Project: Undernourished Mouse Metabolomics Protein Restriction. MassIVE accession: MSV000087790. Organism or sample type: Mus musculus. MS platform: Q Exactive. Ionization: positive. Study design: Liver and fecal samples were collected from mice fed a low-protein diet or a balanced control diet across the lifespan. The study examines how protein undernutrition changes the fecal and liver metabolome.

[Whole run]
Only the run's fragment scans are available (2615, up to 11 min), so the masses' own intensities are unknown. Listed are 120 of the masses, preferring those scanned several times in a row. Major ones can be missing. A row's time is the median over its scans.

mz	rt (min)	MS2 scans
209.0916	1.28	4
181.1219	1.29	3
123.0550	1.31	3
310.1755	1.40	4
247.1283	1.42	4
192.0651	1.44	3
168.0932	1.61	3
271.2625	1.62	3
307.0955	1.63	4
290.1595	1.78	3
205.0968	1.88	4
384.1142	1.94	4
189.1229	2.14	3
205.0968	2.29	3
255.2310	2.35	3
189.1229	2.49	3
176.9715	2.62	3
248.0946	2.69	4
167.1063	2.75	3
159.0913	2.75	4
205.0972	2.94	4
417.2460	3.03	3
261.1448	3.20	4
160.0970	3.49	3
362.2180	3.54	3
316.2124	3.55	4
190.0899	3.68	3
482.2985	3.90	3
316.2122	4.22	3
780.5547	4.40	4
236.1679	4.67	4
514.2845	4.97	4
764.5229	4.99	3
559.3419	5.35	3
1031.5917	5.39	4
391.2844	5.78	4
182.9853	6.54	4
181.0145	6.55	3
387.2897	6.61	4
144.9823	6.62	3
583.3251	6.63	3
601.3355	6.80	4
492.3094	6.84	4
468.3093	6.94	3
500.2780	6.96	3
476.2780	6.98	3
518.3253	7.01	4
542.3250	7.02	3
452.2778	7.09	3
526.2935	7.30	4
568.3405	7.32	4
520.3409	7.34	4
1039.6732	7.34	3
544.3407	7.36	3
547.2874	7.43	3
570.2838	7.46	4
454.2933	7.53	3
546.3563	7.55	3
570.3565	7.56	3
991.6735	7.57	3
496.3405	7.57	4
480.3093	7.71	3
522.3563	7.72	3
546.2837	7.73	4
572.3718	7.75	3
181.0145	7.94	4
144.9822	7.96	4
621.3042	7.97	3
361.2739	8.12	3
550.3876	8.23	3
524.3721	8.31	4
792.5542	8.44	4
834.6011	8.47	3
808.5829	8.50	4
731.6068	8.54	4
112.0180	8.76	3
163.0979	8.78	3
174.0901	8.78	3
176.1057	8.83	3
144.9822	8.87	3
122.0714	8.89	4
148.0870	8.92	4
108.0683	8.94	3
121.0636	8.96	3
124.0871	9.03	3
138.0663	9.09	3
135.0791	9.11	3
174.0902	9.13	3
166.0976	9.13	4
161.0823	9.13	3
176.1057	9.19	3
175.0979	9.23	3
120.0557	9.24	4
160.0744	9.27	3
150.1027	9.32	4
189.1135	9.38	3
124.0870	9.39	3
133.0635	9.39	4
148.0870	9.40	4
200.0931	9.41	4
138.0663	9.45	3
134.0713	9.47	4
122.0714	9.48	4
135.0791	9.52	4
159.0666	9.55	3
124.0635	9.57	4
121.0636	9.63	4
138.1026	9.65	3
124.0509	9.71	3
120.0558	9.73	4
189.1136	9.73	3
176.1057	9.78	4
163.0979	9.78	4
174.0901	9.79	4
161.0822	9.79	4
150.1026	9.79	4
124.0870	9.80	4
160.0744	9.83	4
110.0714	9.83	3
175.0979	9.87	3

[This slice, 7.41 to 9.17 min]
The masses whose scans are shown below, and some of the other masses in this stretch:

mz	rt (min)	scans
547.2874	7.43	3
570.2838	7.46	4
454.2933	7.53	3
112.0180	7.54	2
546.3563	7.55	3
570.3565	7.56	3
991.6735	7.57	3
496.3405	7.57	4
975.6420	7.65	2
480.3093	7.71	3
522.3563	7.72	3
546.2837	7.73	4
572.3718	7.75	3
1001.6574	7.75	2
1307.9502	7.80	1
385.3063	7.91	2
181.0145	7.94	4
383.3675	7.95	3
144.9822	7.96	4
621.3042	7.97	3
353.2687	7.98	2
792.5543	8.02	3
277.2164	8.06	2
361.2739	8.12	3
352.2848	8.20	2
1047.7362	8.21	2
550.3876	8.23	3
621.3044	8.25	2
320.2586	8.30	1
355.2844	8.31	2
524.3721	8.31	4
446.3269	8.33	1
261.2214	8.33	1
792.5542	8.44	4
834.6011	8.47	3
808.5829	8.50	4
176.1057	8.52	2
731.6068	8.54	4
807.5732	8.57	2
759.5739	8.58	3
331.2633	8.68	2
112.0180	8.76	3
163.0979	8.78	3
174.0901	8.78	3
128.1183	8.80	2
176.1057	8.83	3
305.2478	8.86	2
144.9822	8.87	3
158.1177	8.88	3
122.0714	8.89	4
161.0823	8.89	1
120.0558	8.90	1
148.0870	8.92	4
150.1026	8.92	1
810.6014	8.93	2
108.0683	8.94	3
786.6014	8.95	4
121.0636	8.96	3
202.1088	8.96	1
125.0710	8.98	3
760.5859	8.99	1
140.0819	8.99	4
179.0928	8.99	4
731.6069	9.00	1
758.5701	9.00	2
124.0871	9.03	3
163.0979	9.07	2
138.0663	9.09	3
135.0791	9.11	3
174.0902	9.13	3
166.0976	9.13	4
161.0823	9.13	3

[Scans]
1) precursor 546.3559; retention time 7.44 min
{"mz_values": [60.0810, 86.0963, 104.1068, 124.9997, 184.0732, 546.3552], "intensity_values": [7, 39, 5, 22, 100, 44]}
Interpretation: LPC 20:3, C28H52NO7P, [M+H]+; lysophosphatidylcholine by its class-specific fragments.
Fragment ions: 546.3552 = C28H53NO7P+ precursor | 184.0732 = C5H15NO4P+ | 124.9997 = C2H6O4P+ | 104.1068 = C5H14NO+ | 86.0963 = C5H12N+ | 60.0810 = C3H10N+

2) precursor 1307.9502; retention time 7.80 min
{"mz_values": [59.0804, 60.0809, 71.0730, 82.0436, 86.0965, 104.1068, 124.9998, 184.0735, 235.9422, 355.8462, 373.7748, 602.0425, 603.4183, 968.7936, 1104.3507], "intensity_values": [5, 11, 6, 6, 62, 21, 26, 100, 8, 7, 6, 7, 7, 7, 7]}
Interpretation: By mass alone: 104.1068 C5H14NO+, 86.0965 C5H12N+, 60.0809 C3H10N+. Commonly read as 104.1068 (choline), though other structures fit. No formula scored well. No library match.

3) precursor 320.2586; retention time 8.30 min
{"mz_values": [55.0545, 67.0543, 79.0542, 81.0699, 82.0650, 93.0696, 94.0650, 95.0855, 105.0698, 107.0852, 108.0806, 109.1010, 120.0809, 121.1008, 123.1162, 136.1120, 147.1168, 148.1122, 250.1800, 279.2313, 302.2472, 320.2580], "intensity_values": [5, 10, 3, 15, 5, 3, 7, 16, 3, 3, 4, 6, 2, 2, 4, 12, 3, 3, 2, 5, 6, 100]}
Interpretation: Ion formula C20H34NO2+; adduct and structure open. Confidence 0.98.
Fragment ions: 320.2580 = C20H34NO2+ precursor | 302.2472 = C20H32NO+ | 279.2313 = C18H31O2+ | 250.1800 = C15H24NO2+ | 148.1122 = C10H14N+ | 147.1168 = C11H15+ | 136.1120 = C9H14N+ | 123.1162 = C9H15+ | 121.1008 = C9H13+ | 120.0809 = C8H10N+ | 109.1010 = C8H13+ | 108.0806 = C7H10N+ | 107.0852 = C8H11+ | 105.0698 = C8H9+ | 95.0855 = C7H11+ | 94.0650 = C6H8N+ | 93.0696 = C7H9+ | 82.0650 = C5H8N+ | 81.0699 = C6H9+ | 79.0542 = C6H7+ | 67.0543 = C5H7+ | 55.0545 = C4H7+

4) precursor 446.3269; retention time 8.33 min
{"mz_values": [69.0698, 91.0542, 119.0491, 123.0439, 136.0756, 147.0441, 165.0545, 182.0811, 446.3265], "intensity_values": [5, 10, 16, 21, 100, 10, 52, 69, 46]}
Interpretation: Ion formula C27H44NO4+; adduct and structure open. Confidence 1.00. Class: Carboxylic acids and derivatives.
Fragment ions: 446.3265 = C27H44NO4+ precursor | 182.0811 = C9H12NO3+ | 165.0545 = C9H9O3+ | 147.0441 = C9H7O2+ | 136.0756 = C8H10NO+ | 123.0439 = C7H7O2+ | 119.0491 = C8H7O+ | 91.0542 = C7H7+ | 69.0698 = C5H9+

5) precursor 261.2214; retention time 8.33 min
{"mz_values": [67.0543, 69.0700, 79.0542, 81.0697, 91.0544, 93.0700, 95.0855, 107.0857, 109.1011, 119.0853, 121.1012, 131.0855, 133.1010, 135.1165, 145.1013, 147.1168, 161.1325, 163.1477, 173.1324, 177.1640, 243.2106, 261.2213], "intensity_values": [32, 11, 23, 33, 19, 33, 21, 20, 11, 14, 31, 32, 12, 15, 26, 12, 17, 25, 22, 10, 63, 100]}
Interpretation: Ion formula C18H29O+; adduct and structure open. Confidence 1.00.
Fragment ions: 261.2213 = C18H29O+ precursor | 243.2106 = C18H27+ | 177.1640 = C13H21+ | 173.1324 = C13H17+ | 163.1477 = C12H19+ | 161.1325 = C12H17+ | 147.1168 = C11H15+ | 145.1013 = C11H13+ | 135.1165 = C10H15+ | 133.1010 = C10H13+ | 131.0855 = C10H11+ | 121.1012 = C9H13+ | 119.0853 = C9H11+ | 109.1011 = C8H13+ | 107.0857 = C8H11+ | 95.0855 = C7H11+ | 93.0700 = C7H9+ | 91.0544 = C7H7+ | 81.0697 = C6H9+ | 79.0542 = C6H7+ | 69.0700 = C5H9+ | 67.0543 = C5H7+

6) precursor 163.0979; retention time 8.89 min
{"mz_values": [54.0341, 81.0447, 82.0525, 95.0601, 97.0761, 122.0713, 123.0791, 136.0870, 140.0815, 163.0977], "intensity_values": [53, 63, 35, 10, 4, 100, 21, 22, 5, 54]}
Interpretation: Ion formula C8H11N4+; adduct and structure open. Confidence 1.00.
Fragment ions: 163.0977 = C8H11N4+ precursor | 136.0870 = C7H10N3+ | 123.0791 = C6H9N3+• | 122.0713 = C6H8N3+ | 97.0761 = C5H9N2+ | 95.0601 = C5H7N2+ | 81.0447 = C4H5N2+ | 54.0341 = C3H4N+

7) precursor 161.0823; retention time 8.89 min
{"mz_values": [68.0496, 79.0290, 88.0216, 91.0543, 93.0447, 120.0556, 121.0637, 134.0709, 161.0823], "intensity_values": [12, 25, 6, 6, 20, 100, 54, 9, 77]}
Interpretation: Ion formula C8H9N4+; adduct and structure open. Confidence 1.00.
Fragment ions: 161.0823 = C8H9N4+ precursor | 134.0709 = C7H8N3+ | 121.0637 = C6H7N3+• | 120.0556 = C6H6N3+ | 93.0447 = C5H5N2+ | 79.0290 = C4H3N2+ | 68.0496 = C4H6N+

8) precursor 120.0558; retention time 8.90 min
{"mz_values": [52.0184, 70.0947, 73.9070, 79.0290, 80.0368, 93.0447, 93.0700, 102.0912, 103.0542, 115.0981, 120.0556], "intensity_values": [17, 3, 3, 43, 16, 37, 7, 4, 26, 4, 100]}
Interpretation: Ion formula C6H6N3+; adduct and structure open. Confidence 1.00.
Fragment ions: 120.0556 = C6H6N3+ precursor | 93.0447 = C5H5N2+ | 80.0368 = C4H4N2+• | 79.0290 = C4H3N2+ | 52.0184 = C3H2N+

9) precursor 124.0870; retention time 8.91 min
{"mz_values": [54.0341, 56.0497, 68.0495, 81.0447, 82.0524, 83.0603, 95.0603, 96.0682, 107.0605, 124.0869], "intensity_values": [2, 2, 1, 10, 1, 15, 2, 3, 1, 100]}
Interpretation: Ion formula C6H10N3+; adduct and structure open. Confidence 1.00.
Fragment ions: 124.0869 = C6H10N3+ precursor | 107.0605 = C6H7N2+ | 95.0603 = C5H7N2+ | 83.0603 = C4H7N2+ | 81.0447 = C4H5N2+ | 68.0495 = C4H6N+ | 56.0497 = C3H6N+ | 54.0341 = C3H4N+

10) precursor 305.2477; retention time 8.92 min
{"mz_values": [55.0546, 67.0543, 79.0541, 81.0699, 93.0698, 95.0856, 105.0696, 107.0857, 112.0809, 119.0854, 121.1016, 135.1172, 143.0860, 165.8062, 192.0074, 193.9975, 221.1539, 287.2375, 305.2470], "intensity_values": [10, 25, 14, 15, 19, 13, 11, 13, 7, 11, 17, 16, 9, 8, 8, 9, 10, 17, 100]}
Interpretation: Ion formula C20H33O2+; adduct and structure open. Confidence 1.00. Class: Fatty Acyls.
Fragment ions: 305.2470 = C20H33O2+ precursor | 287.2375 = C20H31O+ | 221.1539 = C14H21O2+ | 143.0860 = C11H11+ | 135.1172 = C10H15+ | 121.1016 = C9H13+ | 119.0854 = C9H11+ | 107.0857 = C8H11+ | 105.0696 = C8H9+ | 95.0856 = C7H11+ | 93.0698 = C7H9+ | 81.0699 = C6H9+ | 79.0541 = C6H7+ | 67.0543 = C5H7+ | 55.0546 = C4H7+

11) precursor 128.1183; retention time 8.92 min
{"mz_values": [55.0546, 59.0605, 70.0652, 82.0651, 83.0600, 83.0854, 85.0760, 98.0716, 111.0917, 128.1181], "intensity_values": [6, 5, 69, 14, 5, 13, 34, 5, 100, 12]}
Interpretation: C6H14N3+; most likely C6H13N3 as [M+H]+. No structure assigned. Confidence 0.90.
Fragment ions: 128.1181 = C6H14N3+ precursor | 111.0917 = C6H11N2+ | 98.0716 = C4H8N3+ | 85.0760 = C4H9N2+ | 83.0600 = C4H7N2+ | 82.0651 = C5H8N+ | 70.0652 = C4H8N+ | 59.0605 = C2H7N2+ | 55.0546 = C4H7+
Possible structures for C6H13N3 [M+H]+ (probability): 2-(2-methyl-4,5-dihydroimidazol-1-yl)ethanamine, CC1=NCCN1CCN 0.23 | (2-methyl-1,4,5,6-tetrahydropyrimidin-6-yl)methanamine, CC1=NCCC(CN)N1 0.06 | 2,6-dimethyl-1,4,5,6-tetrahydropyrimidin-4-amine, CC1=NC(N)CC(C)N1 0.04 | not listed 0.67

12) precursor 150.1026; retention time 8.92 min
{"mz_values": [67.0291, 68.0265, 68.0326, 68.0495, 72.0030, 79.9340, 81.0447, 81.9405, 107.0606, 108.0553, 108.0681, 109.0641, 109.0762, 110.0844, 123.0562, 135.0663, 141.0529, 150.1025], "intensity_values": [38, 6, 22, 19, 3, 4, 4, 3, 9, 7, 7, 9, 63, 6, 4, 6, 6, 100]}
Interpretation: Ion formula C8H12N3+; adduct and structure open. Confidence 0.98.
Fragment ions: 150.1025 = C8H12N3+ precursor | 109.0762 = C6H9N2+ | 109.0641 = C5H7N3+• | 108.0681 = C6H8N2+• | 108.0553 = C5H6N3+ | 107.0606 = C6H7N2+ | 81.0447 = C4H5N2+ | 68.0495 = C4H6N+ | 67.0291 = C3H3N2+

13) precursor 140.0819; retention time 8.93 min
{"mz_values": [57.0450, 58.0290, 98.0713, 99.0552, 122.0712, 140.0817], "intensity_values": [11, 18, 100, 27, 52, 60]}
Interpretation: C6H10N3O+; most likely C6H9N3O as [M+H]+. No structure assigned. Confidence 0.99. Class: Organonitrogen compounds.
Fragment ions: 140.0817 = C6H10N3O+ precursor | 122.0712 = C6H8N3+ | 99.0552 = C4H7N2O+ | 98.0713 = C4H8N3+ | 58.0290 = C2H4NO+ | 57.0450 = C2H5N2+
Possible structures for C6H9N3O [M+H]+ (probability): N-(1-methylpyrazol-4-yl)acetamide, CC(=O)Nc1cnn(C)c1 0.07 | N-(2-methyl-1H-imidazol-5-yl)acetamide, CC(=O)Nc1cnc(C)[nH]1 0.06 | not listed 0.87

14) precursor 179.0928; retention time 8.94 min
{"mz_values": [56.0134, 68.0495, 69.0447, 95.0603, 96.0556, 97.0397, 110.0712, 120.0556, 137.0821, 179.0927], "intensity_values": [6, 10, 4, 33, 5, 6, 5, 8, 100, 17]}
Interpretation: Ion formula C8H11N4O+; adduct and structure open. Confidence 1.00.
Fragment ions: 179.0927 = C8H11N4O+ precursor | 137.0821 = C6H9N4+ | 120.0556 = C6H6N3+ | 110.0712 = C5H8N3+ | 97.0397 = C4H5N2O+ | 96.0556 = C4H6N3+ | 95.0603 = C5H7N2+ | 69.0447 = C3H5N2+ | 68.0495 = C4H6N+ | 56.0134 = C2H2NO+

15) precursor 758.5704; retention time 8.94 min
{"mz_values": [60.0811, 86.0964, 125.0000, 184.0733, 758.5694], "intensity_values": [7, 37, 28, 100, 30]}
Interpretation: Fragments are those of a phosphatidylcholine. Mass fits PC 34:2, C42H80NO8P, as [M+H]+.
Fragment ions: 758.5694 = C42H81NO8P+ precursor | 184.0733 = C5H15NO4P+ | 125.0000 = C2H6O4P+ | 86.0964 = C5H12N+ | 60.0811 = C3H10N+

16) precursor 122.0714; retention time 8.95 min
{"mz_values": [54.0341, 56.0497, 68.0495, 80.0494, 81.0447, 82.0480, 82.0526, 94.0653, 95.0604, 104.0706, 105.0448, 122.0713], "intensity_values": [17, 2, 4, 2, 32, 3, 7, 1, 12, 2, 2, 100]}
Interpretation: Ion formula C6H8N3+; adduct and structure open. Confidence 1.00.
Fragment ions: 122.0713 = C6H8N3+ precursor | 105.0448 = C6H5N2+ | 95.0604 = C5H7N2+ | 81.0447 = C4H5N2+ | 80.0494 = C5H6N+ | 68.0495 = C4H6N+ | 56.0497 = C3H6N+ | 54.0341 = C3H4N+

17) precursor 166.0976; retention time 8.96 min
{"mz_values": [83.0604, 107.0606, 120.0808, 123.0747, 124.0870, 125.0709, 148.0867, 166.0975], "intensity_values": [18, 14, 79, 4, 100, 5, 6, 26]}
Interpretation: C8H12N3O+; most likely C8H11N3O as [M+H]+. No structure assigned. Confidence 0.82.
Fragment ions: 166.0975 = C8H12N3O+ precursor | 148.0867 = C8H10N3+ | 125.0709 = C6H9N2O+ | 124.0870 = C6H10N3+ | 107.0606 = C6H7N2+ | 83.0604 = C4H7N2+
Possible structures for C8H11N3O [M+H]+ (probability): N-(4,6-dimethylpyrimidin-2-yl)acetamide, CC(=O)Nc1nc(C)cc(C)n1 0.10 | not listed 0.90

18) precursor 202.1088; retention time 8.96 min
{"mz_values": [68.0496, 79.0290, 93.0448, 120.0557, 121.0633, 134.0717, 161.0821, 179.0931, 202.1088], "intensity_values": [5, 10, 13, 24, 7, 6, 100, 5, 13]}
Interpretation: Ion formula C10H12N5+; adduct and structure open. Confidence 0.99.
Fragment ions: 202.1088 = C10H12N5+ precursor | 161.0821 = C8H9N4+ | 134.0717 = C7H8N3+ | 120.0557 = C6H6N3+ | 93.0448 = C5H5N2+ | 79.0290 = C4H3N2+ | 68.0496 = C4H6N+

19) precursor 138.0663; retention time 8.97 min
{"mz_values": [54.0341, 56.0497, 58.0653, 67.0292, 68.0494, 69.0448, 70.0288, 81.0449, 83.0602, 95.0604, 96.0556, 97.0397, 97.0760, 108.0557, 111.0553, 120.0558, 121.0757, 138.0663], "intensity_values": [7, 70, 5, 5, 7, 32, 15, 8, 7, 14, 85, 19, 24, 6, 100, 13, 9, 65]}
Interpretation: Ion formula C6H8N3O+; adduct and structure open. Confidence 1.00.
Fragment ions: 138.0663 = C6H8N3O+ precursor | 120.0558 = C6H6N3+ | 111.0553 = C5H7N2O+ | 108.0557 = C5H6N3+ | 97.0397 = C4H5N2O+ | 96.0556 = C4H6N3+ | 95.0604 = C5H7N2+ | 83.0602 = C4H7N2+ | 81.0449 = C4H5N2+ | 70.0288 = C3H4NO+ | 69.0448 = C3H5N2+ | 68.0494 = C4H6N+ | 67.0292 = C3H3N2+ | 56.0497 = C3H6N+ | 54.0341 = C3H4N+

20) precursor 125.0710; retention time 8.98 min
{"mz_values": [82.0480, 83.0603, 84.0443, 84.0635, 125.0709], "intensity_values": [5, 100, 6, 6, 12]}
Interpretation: Ion formula C6H9N2O+; adduct and structure open. Confidence 1.00.
Fragment ions: 125.0709 = C6H9N2O+ precursor | 84.0443 = C4H6NO+ | 83.0603 = C4H7N2+

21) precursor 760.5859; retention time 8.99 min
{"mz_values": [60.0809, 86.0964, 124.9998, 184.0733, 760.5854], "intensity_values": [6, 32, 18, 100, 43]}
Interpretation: Level 3: PC 34:1 | C42H82NO8P | [M+H]+.
Fragment ions: 760.5854 = C42H83NO8P+ precursor | 184.0733 = C5H15NO4P+ | 124.9998 = C2H6O4P+ | 86.0964 = C5H12N+ | 60.0809 = C3H10N+

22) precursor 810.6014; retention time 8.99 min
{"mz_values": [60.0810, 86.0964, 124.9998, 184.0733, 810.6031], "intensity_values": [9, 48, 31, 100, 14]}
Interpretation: PC 38:4, C46H84NO8P, [M+H]+; phosphatidylcholine by its class-specific fragments.
Fragment ions: 810.6031 = C46H85NO8P+ precursor | 184.0733 = C5H15NO4P+ | 124.9998 = C2H6O4P+ | 86.0964 = C5H12N+ | 60.0810 = C3H10N+

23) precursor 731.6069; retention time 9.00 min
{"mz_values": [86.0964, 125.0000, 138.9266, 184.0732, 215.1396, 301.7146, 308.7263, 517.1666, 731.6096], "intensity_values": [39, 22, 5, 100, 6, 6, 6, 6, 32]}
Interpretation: SM 36:1;O2, C41H83N2O6P, [M+H]+; sphingomyelin by its class-specific fragments. Sum composition; the individual chains are not resolved.
Fragment ions: 731.6096 = C41H84N2O6P+ precursor | 215.1396 = C10H19N2O3+ | 184.0732 = C5H15NO4P+ | 125.0000 = C2H6O4P+ | 86.0964 = C5H12N+

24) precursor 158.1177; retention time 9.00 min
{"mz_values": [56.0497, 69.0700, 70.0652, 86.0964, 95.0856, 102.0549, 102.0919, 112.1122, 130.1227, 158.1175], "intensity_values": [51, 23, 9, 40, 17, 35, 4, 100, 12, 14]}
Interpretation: C8H16NO2+; most likely C8H15NO2 as [M+H]+. No structure assigned. Confidence 0.86.
Fragment ions: 158.1175 = C8H16NO2+ precursor | 130.1227 = C7H16NO+ | 112.1122 = C7H14N+ | 102.0919 = C5H12NO+ | 102.0549 = C4H8NO2+ | 95.0856 = C7H11+ | 86.0964 = C5H12N+ | 70.0652 = C4H8N+ | 69.0700 = C5H9+ | 56.0497 = C3H6N+
Possible structures for C8H15NO2 [M+H]+ (probability): 2-(ethenylamino)-4-methylpentanoic acid, C=CNC(CC(C)C)C(=O)O 0.13 | 2-methyl-4-(2-methylpropyl)-1,3-oxazolidin-5-one, CC(C)CC1NC(C)OC1=O 0.04 | not listed 0.83

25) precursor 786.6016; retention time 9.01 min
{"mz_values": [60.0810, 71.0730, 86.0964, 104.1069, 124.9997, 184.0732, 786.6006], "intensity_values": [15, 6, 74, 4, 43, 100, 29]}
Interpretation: phosphatidylcholine; PC 36:2; C44H84NO8P; [M+H]+.
Fragment ions: 786.6006 = C44H85NO8P+ precursor | 184.0732 = C5H15NO4P+ | 124.9997 = C2H6O4P+ | 104.1069 = C5H14NO+ | 86.0964 = C5H12N+ | 60.0810 = C3H10N+

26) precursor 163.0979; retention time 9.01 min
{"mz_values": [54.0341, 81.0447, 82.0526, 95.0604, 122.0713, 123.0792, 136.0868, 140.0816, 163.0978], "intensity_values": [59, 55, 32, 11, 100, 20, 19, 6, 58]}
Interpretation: Ion formula C8H11N4+; adduct and structure open. Confidence 1.00.
Fragment ions: 163.0978 = C8H11N4+ precursor | 136.0868 = C7H10N3+ | 123.0792 = C6H9N3+• | 122.0713 = C6H8N3+ | 95.0604 = C5H7N2+ | 81.0447 = C4H5N2+ | 54.0341 = C3H4N+

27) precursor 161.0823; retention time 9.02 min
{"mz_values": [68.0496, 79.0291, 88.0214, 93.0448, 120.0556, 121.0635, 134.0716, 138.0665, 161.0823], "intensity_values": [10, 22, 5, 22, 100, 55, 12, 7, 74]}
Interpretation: Ion formula C8H9N4+; adduct and structure open. Confidence 1.00.
Fragment ions: 161.0823 = C8H9N4+ precursor | 134.0716 = C7H8N3+ | 121.0635 = C6H7N3+• | 120.0556 = C6H6N3+ | 93.0448 = C5H5N2+ | 79.0291 = C4H3N2+ | 68.0496 = C4H6N+

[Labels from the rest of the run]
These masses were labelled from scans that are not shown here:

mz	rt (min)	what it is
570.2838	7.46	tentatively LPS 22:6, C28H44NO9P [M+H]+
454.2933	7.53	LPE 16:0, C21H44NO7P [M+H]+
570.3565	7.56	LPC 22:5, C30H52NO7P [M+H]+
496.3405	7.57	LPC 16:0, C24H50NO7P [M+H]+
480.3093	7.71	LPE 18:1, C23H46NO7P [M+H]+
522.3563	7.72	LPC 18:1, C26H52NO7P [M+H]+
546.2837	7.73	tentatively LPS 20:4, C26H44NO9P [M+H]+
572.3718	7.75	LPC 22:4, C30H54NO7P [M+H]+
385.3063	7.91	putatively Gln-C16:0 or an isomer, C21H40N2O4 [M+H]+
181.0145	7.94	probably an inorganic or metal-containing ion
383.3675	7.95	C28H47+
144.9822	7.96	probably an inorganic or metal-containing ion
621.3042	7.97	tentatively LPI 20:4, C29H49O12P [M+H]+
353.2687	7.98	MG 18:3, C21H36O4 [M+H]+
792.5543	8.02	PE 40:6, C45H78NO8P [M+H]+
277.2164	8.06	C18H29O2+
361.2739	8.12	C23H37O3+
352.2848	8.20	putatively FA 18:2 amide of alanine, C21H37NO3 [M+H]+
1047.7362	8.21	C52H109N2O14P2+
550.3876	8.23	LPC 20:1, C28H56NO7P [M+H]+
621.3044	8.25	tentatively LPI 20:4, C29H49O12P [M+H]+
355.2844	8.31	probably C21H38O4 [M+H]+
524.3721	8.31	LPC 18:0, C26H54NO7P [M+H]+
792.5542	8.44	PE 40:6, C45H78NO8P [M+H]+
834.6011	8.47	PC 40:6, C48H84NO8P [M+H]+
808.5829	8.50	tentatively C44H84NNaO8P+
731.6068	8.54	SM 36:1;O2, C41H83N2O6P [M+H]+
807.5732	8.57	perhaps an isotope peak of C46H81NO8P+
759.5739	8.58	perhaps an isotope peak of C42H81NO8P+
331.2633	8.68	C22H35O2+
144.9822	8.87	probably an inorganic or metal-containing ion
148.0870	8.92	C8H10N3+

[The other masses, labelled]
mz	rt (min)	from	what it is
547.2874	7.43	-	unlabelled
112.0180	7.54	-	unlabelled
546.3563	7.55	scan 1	LPC 20:3, C28H52NO7P [M+H]+
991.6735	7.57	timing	probably [2M+H]+ of the molecule that gives 496.3405 (LPC 16:0)
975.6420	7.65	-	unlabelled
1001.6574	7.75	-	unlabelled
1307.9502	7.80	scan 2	unlabelled
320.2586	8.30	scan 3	C20H34NO2+
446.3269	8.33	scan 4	C27H44NO4+
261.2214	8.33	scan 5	C18H29O+
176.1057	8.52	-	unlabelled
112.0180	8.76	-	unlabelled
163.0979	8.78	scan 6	C8H11N4+
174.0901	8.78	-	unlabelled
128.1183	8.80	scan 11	probably C6H13N3 [M+H]+
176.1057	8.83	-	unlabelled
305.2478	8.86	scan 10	C20H33O2+
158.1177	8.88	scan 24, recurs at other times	probably C8H15NO2 [M+H]+ (perhaps background, or a peak's tail)
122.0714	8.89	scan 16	C6H8N3+
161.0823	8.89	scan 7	C8H9N4+
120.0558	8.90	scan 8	C6H6N3+
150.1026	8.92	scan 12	C8H12N3+
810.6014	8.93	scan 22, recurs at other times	PC 38:4, C46H84NO8P [M+H]+ (perhaps background, or a peak's tail)
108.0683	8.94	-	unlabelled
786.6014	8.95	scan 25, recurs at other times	PC 36:2, C44H84NO8P [M+H]+ (perhaps background, or a peak's tail)
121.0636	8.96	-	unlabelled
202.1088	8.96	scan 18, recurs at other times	C10H12N5+ (perhaps background, or a peak's tail)
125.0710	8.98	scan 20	C6H9N2O+
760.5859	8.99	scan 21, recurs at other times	PC 34:1, C42H82NO8P [M+H]+ (perhaps background, or a peak's tail)
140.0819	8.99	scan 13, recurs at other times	probably C6H9N3O [M+H]+ (perhaps background, or a peak's tail)
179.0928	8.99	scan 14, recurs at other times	C8H11N4O+ (perhaps background, or a peak's tail)
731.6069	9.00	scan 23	SM 36:1;O2, C41H83N2O6P [M+H]+
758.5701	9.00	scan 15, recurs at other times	PC 34:2, C42H80NO8P [M+H]+ (perhaps background, or a peak's tail)
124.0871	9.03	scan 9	C6H10N3+
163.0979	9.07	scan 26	C8H11N4+
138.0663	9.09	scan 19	C6H8N3O+
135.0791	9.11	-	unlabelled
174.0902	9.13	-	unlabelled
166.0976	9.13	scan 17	probably C8H11N3O [M+H]+
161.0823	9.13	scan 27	C8H9N4+

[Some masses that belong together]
- At 7.57 min, 2 masses probably come from one molecule, LPC 16:0 (C24H50NO7P): 496.3405 [M+H]+ and 991.6735 [2M+H]+.